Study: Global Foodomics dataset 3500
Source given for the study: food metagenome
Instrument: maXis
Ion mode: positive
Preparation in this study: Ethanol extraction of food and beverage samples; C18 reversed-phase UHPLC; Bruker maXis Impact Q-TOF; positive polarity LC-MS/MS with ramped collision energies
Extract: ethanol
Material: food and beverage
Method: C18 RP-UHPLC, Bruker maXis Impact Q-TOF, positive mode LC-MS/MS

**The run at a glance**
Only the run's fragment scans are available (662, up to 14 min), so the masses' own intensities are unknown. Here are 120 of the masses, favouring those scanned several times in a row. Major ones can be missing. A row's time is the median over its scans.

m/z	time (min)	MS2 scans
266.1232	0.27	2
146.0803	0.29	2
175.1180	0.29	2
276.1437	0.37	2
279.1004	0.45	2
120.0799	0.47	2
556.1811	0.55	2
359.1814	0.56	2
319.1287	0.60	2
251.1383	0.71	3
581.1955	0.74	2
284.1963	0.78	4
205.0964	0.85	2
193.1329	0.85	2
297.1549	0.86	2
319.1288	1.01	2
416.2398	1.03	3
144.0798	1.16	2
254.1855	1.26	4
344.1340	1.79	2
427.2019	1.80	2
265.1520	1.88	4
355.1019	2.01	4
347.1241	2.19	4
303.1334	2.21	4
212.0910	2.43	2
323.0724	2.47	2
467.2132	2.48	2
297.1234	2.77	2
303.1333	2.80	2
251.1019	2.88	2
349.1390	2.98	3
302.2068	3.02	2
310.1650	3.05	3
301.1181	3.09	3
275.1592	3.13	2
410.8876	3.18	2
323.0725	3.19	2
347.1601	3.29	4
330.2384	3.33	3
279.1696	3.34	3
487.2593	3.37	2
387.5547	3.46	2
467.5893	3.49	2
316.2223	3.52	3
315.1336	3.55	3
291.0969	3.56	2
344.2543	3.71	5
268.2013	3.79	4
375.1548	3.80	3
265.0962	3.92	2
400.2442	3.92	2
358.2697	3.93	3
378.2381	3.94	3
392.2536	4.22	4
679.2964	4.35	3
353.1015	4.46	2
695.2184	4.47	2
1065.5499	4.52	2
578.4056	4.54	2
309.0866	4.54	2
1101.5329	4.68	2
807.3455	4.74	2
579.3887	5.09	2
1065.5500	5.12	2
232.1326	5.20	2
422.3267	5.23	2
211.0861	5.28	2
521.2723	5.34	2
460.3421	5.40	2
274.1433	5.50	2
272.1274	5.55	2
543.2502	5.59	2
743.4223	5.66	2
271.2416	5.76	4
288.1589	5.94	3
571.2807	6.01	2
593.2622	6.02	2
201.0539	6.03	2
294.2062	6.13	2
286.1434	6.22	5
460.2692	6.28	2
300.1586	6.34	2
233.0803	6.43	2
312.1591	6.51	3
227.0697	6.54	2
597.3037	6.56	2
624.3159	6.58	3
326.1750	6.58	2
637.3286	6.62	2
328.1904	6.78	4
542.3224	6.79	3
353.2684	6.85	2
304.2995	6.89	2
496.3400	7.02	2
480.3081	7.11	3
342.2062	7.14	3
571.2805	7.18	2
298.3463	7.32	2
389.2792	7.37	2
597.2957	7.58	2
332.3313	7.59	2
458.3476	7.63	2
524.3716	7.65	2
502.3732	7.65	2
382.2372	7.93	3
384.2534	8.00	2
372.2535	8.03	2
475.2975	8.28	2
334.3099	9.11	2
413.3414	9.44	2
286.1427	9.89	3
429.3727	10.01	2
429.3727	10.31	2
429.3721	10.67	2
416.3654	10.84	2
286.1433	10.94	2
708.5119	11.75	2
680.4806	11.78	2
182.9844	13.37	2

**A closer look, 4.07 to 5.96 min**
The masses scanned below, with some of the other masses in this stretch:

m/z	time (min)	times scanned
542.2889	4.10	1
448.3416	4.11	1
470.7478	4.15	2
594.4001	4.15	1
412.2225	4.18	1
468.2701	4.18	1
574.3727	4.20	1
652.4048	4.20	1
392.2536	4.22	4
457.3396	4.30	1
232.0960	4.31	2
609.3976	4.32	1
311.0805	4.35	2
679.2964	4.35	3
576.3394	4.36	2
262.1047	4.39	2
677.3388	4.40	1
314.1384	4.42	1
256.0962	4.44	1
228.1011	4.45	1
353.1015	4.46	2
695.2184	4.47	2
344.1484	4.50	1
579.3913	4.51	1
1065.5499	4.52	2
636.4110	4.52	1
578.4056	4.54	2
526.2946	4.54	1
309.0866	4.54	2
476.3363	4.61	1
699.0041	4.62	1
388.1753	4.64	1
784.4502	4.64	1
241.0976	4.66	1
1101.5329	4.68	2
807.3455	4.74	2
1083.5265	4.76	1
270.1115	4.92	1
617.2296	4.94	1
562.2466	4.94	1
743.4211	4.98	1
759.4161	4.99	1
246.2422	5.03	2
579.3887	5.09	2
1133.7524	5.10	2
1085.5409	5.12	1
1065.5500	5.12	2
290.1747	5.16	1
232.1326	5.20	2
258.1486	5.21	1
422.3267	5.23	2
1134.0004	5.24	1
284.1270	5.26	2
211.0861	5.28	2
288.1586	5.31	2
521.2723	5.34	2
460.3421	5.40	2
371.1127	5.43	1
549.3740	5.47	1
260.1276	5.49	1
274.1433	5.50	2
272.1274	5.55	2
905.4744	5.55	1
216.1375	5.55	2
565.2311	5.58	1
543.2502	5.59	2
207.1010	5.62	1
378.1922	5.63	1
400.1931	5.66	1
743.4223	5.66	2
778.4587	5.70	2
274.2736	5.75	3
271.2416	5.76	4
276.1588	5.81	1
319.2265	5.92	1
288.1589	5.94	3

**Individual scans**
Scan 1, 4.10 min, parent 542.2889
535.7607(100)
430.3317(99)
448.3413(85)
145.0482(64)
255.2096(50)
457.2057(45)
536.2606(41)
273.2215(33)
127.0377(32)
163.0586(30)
Not annotated.

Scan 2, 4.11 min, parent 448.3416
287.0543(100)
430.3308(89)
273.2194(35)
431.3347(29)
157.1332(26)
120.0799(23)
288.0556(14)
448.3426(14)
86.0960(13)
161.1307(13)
Assigned ions: 430.3308 C27H44NO3+, 273.2194 C19H29O+, 120.0799 C8H10N+, 86.0960 C5H12N+. The ion is C27H46NO4+. (p = 0.93)

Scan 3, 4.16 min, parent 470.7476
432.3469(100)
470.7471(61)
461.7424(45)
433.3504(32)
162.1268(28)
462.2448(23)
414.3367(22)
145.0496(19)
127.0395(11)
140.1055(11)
Fragments with one fitting formula: 162.1268 C11H16N+.

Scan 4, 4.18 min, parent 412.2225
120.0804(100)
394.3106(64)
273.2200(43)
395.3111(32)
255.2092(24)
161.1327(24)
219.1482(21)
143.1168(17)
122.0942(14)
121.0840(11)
Tentatively Phe-Val-Phe, CC(C)C(NC(=O)C(N)Cc1ccccc1)C(=O)NC(Cc1ccccc1)C(=O)O or a related isomer (C23H29N3O4, [M+H]+).

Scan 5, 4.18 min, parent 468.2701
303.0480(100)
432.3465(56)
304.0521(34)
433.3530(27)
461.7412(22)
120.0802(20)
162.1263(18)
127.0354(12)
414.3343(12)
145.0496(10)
Fragments with one fitting formula: 162.1263 C11H16N+, 120.0802 C8H10N+. Often a marker: 120.0802 (phenylalanine immonium); isomers are possible.

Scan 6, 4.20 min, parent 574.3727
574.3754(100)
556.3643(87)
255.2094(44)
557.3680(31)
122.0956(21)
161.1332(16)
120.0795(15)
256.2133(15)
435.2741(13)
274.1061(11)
Fragments with one fitting formula: 122.0956 C8H12N+, 120.0795 C8H10N+. Often a marker: 120.0795 (phenylalanine immonium); isomers are possible.

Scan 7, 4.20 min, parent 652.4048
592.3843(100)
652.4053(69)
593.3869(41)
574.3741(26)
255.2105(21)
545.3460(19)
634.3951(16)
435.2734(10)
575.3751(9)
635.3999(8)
Peaks explained: 634.3951 C35H56NO9+, 592.3843 C33H54NO8+, 574.3741 C33H52NO7+, 545.3460 C32H49O7+, 435.2734 C25H39O6+, 255.2105 C19H27+. Likely formula C35H57NO10 ([M+H]+, ion C35H58NO10+). (p = 0.85).
Candidates for C35H57NO10 [M+H]+, with the chance of each: CC(=O)OC1CC(CO)CNC12OC1CC3C4CCC5CC(OC6OC(CO)C(O)C(O)C6O)CCC5(C)C4CCC3(C)C1C2C (in silico): 21%; not listed: 79%

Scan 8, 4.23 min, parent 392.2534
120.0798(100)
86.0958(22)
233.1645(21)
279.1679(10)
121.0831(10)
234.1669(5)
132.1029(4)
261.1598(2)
Peaks explained: 120.0798 C8H10N+, 86.0958 C5H12N+. Tentatively Phe-Leu-Ile, CCC(C)C(NC(=O)C(CC(C)C)NC(=O)C(N)Cc1ccccc1)C(=O)O or a related isomer (C21H33N3O4, [M+H]+). (p = 0.53)

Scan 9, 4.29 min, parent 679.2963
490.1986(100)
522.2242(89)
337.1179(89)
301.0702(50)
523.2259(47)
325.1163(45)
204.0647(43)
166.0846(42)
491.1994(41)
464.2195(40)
Fragment formulas: 522.2242 C33H32NO5+, 490.1986 C32H28NO4+. [M+H]+ of C35H42N4O10; best candidate, uncertain: Hv-NCC-1, COC(=O)C1C(=O)c2c([nH]c(Cc3[nH]c(C=O)c(C)c3CCO)c2C)C1c1[nH]c(CC2NC(=O)C(C(O)CO)=C2C)c(C)c1CCC(=O)O. (p = 0.66).
Candidates for C35H42N4O10 [M+H]+, with the chance of each: Hv-NCC-1, COC(=O)C1C(=O)c2c([nH]c(Cc3[nH]c(C=O)c(C)c3CCO)c2C)C1c1[nH]c(CC2NC(=O)C(C(O)CO)=C2C)c(C)c1CCC(=O)O: 66%; not listed: 34%

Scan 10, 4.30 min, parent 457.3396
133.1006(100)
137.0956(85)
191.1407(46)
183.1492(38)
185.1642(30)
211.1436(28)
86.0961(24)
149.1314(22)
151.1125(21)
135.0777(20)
Fragments with one fitting formula: 149.1314 C11H17+, 137.0956 C9H13O+, 133.1006 C10H13+, 86.0961 C5H12N+. Often a marker: 86.0961 (leucine or isoleucine immonium); isomers are possible.

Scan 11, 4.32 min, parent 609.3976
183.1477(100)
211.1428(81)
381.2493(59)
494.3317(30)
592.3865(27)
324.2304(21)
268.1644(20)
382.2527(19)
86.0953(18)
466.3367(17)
Likely formula C30H52N6O7 ([M+H]+, ion C30H53N6O7+). (p = 0.95)

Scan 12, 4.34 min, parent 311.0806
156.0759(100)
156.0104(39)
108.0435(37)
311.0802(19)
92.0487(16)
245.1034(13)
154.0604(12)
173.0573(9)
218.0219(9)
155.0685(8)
Fragment formulas: 245.1034 C12H13N4O2+, 156.0759 C6H10N3O2+, 156.0104 C6H6NO2S+, 154.0604 C6H8N3O2+, 108.0435 C6H6NO+, 92.0487 C6H6N+. [M+H]+ of C12H14N4O4S, probably Sulfadimethoxine, COc1cc(NS(=O)(=O)c2ccc(N)cc2)nc(OC)n1. (p = 0.79).
Candidates for C12H14N4O4S [M+H]+, with the chance of each: Sulfadimethoxine, COc1cc(NS(=O)(=O)c2ccc(N)cc2)nc(OC)n1: 79%; sulphamoprine, COc1cc(OC)nc(NS(=O)(=O)c2ccc(N)cc2)n1: 9%; Sulfadoxine, COc1ncnc(NS(=O)(=O)c2ccc(N)cc2)c1OC: 5%; not listed: 7%

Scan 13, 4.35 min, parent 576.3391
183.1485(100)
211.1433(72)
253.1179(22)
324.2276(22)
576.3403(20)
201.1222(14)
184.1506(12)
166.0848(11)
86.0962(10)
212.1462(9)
Best ion formula, uncertain: C29H46N5O7+. This scan alone may not settle the call. (p = 0.72)

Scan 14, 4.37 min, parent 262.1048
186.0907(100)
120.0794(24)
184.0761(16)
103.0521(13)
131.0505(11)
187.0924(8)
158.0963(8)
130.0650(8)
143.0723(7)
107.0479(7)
Likely formula C12H17NO4 ([M+Na]+, ion C12H17NNaO4+). Another ion of the same compound would help confirm this. (p = 0.83)

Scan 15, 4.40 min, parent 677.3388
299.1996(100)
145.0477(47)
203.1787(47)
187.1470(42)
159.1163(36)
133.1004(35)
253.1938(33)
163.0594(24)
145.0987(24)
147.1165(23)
Fragment formulas: 299.1996 C20H27O2+, 145.0477 C6H9O4+. Likely formula C32H52O15 ([M+H]+, ion C32H53O15+). (p = 0.87)

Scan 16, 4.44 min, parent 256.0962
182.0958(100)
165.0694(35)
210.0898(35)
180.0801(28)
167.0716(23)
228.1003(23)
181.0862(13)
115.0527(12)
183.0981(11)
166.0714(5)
Fragments: 210.0898 C14H12NO+, 182.0958 C13H12N+, 165.0694 C13H9+. [M+H]+ of C15H13NO3; best candidate, uncertain: O=Cc1ccc2n1C(Cc1ccccc1)C(=O)OC2. (p = 0.54).
Candidates for C15H13NO3 [M+H]+, with the chance of each: O=Cc1ccc2n1C(Cc1ccccc1)C(=O)OC2: 54%; O=C(O)Cc1cc2c([nH]1)C(=O)c1ccccc1CC2: 4%; not listed: 42%

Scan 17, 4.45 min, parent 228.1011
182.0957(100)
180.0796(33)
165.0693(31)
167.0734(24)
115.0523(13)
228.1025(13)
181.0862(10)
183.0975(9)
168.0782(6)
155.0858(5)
Best ion formula, uncertain: C14H14NO2+. This spectrum alone may not be enough to confirm it. (p = 0.59)

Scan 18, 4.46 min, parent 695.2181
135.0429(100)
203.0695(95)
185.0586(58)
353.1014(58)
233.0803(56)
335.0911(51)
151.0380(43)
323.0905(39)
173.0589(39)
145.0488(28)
Peaks explained: 203.0695 C12H11O3+, 185.0586 C12H9O2+, 135.0429 C8H7O2+. Likely formula C32H38O17 ([M+H]+, ion C32H39O17+). (p = 0.98). Class: Lignan glycosides.
Candidates for C32H38O17 [M+H]+, with the chance of each: Neocuscutoside C, OCC1OC(OCC2OC(Oc3cc4c(cc3C3OCC5C(c6ccc7c(c6)OCO7)OCC35)OCO4)C(O)C(O)C2O)C(O)C(O)C1O: 20%; Sesaminol glucosyl-(1->2)-glucoside, OCC1OC(OC2C(Oc3cc4c(cc3C3OCC5C(c6ccc7c(c6)OCO7)OCC35)OCO4)OC(CO)C(O)C2O)C(O)C(O)C1O: 16%; OCC1OC(OC2C(CO)OC(Oc3cc4c(cc3C3OCC5C(c6ccc7c(c6)OCO7)OCC35)OCO4)C(O)C2O)C(O)C(O)C1O: 7%; OCC1OC(OC2C(O)C(CO)OC(Oc3cc4c(cc3C3OCC5C(c6ccc7c(c6)OCO7)OCC35)OCO4)C2O)C(O)C(O)C1O: 4%; not listed: 53%

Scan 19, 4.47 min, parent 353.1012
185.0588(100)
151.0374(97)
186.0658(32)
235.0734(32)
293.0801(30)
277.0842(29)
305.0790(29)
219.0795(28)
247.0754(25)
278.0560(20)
The ion is C20H17O6+. (p = 1.00)

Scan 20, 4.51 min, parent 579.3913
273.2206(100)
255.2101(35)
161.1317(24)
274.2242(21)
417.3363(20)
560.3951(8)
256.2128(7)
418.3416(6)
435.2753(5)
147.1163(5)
[M+H]+ of C33H54O8; probably Timosaponin a1, CC1CCC2(OC1)OC1CC3C4CCC5CC(OC6OC(CO)C(O)C(O)C6O)CCC5(C)C4CCC3(C)C1C2C or a near isomer. (p = 0.87).
Candidates, with the chance of each: Timosaponin a1, CC1CCC2(OC1)OC1CC3C4CCC5CC(OC6OC(CO)C(O)C(O)C6O)CCC5(C)C4CCC3(C)C1C2C as [M+H]+: 48%; Asparagoside B, CC(CCC1(O)OC2CC3C4CCC5CC(O)CCC5(C)C4CCC3(C)C2C1C)COC1OC(CO)C(O)C(O)C1O as [M+H-H2O]+: 5%; CC1CCC2(OC1)OC1CC3C4CCC5CC(OC(O)C(O)=C(O)C(O)CCO)CCC5(C)C4CCC3(C)C1C2C as [M+H]+: 3%; not listed: 44%

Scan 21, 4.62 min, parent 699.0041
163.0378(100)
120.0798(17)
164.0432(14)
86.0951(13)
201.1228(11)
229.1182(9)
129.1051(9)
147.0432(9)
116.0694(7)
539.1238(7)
Fragments with one fitting formula: 120.0798 C8H10N+, 116.0694 C5H10NO2+, 86.0951 C5H12N+. Often a marker: 120.0798 (phenylalanine immonium); isomers are possible.

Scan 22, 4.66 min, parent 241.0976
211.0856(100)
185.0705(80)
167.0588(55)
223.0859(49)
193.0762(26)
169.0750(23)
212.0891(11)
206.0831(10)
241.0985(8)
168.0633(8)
Assigned product ions: 211.0856 C13H11N2O+, 185.0705 C11H9N2O+. Likely formula C14H12N2O2 ([M+H]+, ion C14H13N2O2+). (p = 0.99).
Candidates for C14H12N2O2 [M+H]+, with the chance of each: 3-hydroxy-1-(9H-pyrido[3,4-b]indol-1-yl)propan-1-one, O=C(CCO)c1nccc2c1[nH]c1ccccc12 (in silico): 18%; not listed: 82%

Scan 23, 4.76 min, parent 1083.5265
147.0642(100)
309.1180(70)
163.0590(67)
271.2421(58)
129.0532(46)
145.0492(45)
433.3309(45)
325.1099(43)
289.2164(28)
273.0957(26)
Assigned ions: 309.1180 C12H21O9+, 271.2421 C20H31+, 163.0590 C6H11O5+, 147.0642 C6H11O4+, 145.0492 C6H9O4+, 129.0532 C6H9O3+. The ion is C50H83O25+. (p = 0.99) Class: Prenol lipids.

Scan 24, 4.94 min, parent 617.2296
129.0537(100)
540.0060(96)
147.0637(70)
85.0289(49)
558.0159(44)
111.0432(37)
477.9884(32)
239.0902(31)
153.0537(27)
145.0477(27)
Fragment formulas: 147.0637 C6H11O4+, 129.0537 C6H9O3+. The ion is C24H41O18+. (p = 0.95)

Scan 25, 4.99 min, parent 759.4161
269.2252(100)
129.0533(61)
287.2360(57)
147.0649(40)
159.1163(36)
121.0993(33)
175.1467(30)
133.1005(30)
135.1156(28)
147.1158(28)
Assigned ions: 287.2360 C20H31O+, 269.2252 C20H29+, 147.0649 C6H11O4+, 129.0533 C6H9O3+. Likely formula C38H62O15 ([M+H]+, ion C38H63O15+). (p = 0.82) Class: Prenol lipids.

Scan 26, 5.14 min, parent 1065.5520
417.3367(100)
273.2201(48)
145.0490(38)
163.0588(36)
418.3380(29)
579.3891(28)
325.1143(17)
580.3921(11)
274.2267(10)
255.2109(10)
No confident match or formula.

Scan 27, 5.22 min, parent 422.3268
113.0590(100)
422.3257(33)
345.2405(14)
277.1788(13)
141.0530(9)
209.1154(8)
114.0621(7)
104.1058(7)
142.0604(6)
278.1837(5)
Assigned product ions: 345.2405 C22H33O3+, 277.1788 C17H25O3+, 209.1154 C12H17O3+, 141.0530 C7H9O3+, 113.0590 C6H9O2+, 104.1058 C5H14NO+. The ion is C25H44NO4+. (p = 0.99)

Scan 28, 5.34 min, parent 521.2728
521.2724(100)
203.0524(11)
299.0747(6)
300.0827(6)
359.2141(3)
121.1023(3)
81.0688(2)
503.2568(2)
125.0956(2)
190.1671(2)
Likely formula C26H42O9 ([M+Na]+, ion C26H42NaO9+). (p = 0.96)

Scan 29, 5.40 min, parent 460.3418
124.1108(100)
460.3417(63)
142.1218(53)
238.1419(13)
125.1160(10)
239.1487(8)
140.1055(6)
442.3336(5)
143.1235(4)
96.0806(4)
Fragment formulas: 238.1419 C13H20NO3+, 142.1218 C8H16NO+, 140.1055 C8H14NO+, 124.1108 C8H14N+, 96.0806 C6H10N+. The ion is C28H46NO4+. (p = 0.98)

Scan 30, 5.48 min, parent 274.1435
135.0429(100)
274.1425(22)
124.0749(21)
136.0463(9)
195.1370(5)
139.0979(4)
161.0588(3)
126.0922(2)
Peaks explained: 135.0429 C8H7O2+, 124.0749 C7H10NO+. [M+H]+ of C16H19NO3, probably Piperamide-C5:1, O=C(C=CCCc1ccc2c(c1)OCO2)N1CCCC1. (p = 0.71).
Candidates for C16H19NO3 [M+H]+, with the chance of each: Piperamide-C5:1, O=C(C=CCCc1ccc2c(c1)OCO2)N1CCCC1: 71%; not listed: 29%

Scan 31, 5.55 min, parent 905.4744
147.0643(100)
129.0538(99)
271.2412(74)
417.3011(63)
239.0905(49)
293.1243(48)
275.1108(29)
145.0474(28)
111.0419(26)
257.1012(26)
Fragments: 271.2412 C20H31+, 239.0905 C12H15O5+, 147.0643 C6H11O4+, 129.0538 C6H9O3+. The ion is C44H73O19+. (p = 0.98)

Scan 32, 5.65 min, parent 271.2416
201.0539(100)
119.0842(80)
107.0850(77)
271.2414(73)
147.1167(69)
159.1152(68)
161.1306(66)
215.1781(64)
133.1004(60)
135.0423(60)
Assigned ions: 215.1781 C16H23+, 161.1306 C12H17+, 159.1152 C12H15+, 147.1167 C11H15+, 119.0842 C9H11+, 107.0850 C8H11+. The ion is C20H31+. (p = 1.00)

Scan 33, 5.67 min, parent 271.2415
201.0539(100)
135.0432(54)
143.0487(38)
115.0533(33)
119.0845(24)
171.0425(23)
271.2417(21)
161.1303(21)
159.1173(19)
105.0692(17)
Best ion formula, uncertain: C20H31+. May be an in-source fragment. Some main peaks are unassigned, so the spectrum may be mixed.

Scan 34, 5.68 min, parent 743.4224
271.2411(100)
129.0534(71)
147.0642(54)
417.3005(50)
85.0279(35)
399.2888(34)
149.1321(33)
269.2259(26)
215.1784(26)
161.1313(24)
Assigned ions: 271.2411 C20H31+, 147.0642 C6H11O4+, 129.0534 C6H9O3+, 85.0279 C4H5O2+. Likely formula C38H62O14 ([M+H]+, ion C38H63O14+). (p = 0.77)

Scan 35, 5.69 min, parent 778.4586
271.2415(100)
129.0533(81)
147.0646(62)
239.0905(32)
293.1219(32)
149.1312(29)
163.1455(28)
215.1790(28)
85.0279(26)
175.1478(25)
Fragments: 271.2415 C20H31+, 147.0646 C6H11O4+, 129.0533 C6H9O3+. Likely formula C38H64O15 ([M+NH4]+, ion C38H68NO15+). (p = 0.99) Class: Prenol lipids.

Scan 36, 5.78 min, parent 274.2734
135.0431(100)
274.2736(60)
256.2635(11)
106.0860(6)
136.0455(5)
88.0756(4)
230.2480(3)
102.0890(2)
The ion is C16H36NO2+.

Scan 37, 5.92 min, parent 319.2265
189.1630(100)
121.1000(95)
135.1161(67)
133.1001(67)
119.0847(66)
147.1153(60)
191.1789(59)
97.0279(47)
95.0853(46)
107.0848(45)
The ion is C20H31O3+. (p = 1.00)

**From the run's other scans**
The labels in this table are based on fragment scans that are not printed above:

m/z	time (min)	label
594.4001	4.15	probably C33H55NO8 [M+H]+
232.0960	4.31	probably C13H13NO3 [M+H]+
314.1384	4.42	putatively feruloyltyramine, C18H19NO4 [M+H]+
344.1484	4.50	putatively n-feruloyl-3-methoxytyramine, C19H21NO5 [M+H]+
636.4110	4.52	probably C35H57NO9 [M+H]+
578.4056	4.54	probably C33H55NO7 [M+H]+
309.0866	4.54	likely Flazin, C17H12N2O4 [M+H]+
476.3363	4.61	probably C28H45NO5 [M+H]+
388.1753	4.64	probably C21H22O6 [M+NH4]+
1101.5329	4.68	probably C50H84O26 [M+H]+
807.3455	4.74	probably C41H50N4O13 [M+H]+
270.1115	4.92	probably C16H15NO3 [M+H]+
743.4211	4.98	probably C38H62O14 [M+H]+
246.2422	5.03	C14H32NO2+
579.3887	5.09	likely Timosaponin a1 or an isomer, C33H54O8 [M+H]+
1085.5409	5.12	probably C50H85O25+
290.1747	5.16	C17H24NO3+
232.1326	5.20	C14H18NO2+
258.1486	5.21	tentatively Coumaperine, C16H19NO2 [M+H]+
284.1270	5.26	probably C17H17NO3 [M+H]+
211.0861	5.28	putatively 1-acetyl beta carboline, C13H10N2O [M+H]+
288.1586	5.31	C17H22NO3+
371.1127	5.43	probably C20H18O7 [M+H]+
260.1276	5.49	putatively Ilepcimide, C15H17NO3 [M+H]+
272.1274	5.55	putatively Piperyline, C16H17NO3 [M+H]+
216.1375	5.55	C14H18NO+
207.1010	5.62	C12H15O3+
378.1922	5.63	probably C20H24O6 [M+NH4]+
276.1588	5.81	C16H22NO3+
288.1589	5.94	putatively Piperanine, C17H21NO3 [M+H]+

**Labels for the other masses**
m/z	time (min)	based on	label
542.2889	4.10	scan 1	unassigned
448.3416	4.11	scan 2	C27H46NO4+
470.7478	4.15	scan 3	unassigned
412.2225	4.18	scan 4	tentatively Phe-Val-Phe or an isomer, C23H29N3O4 [M+H]+
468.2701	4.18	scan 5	unassigned
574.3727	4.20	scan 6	unassigned
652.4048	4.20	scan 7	probably C35H57NO10 [M+H]+
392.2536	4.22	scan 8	tentatively Phe-Leu-Ile or an isomer, C21H33N3O4 [M+H]+
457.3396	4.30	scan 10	unassigned
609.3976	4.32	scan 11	probably C30H52N6O7 [M+H]+
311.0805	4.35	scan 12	likely Sulfadimethoxine, C12H14N4O4S [M+H]+, often an added standard
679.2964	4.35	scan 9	tentatively Hv-NCC-1, C35H42N4O10 [M+H]+
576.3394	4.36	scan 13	tentatively C29H46N5O7+
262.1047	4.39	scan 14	probably C12H17NO4 [M+Na]+
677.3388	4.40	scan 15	probably C32H52O15 [M+H]+
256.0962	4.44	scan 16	tentatively O=Cc1ccc2n1C(Cc1ccccc1)C(=O)OC2, C15H13NO3 [M+H]+
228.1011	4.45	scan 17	tentatively C14H14NO2+
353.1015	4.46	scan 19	C20H17O6+
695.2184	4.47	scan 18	probably C32H38O17 [M+H]+
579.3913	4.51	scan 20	likely Timosaponin a1 or an isomer, C33H54O8 [M+H]+
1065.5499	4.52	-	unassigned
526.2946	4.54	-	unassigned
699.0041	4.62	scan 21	unassigned
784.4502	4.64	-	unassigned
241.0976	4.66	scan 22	probably C14H12N2O2 [M+H]+
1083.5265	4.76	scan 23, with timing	probably [M+H-H2O]+ of the molecule that gives 1101.5329 (C50H84O26)
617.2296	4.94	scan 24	C24H41O18+
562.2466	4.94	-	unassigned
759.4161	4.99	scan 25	probably C38H62O15 [M+H]+
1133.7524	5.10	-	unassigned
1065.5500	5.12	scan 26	unassigned
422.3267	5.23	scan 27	C25H44NO4+
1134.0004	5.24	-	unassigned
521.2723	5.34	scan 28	probably C26H42O9 [M+Na]+
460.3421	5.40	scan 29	C28H46NO4+
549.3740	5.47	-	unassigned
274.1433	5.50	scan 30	likely Piperamide-C5:1, C16H19NO3 [M+H]+
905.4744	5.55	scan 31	C44H73O19+
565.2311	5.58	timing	probably [2M+Na]+ of the molecule that gives 272.1274 (putatively Piperyline)
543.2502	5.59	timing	probably [2M+H]+ of the molecule that gives 272.1274 (putatively Piperyline)
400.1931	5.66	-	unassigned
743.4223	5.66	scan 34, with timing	probably [M+H-H2O]+ of the molecule that gives 778.4587 (C38H64O15)
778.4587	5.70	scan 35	probably C38H64O15 [M+NH4]+
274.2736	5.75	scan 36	probably C16H36NO2+
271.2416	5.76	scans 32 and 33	C20H31+
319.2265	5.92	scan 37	C20H31O3+

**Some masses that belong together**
- At 4.68 min, 2 masses probably come from one molecule, C50H84O26: 1101.5329 [M+H]+ and 1083.5265 [M+H-H2O]+.
- At 5.55 min, 3 masses probably come from one molecule, putatively Piperyline (C16H17NO3): 272.1274 [M+H]+, 543.2502 [2M+H]+ and 565.2311 [2M+Na]+.
- At 5.70 min, 2 masses probably come from one molecule, C38H64O15: 778.4587 [M+NH4]+ and 743.4223 [M+H-H2O]+.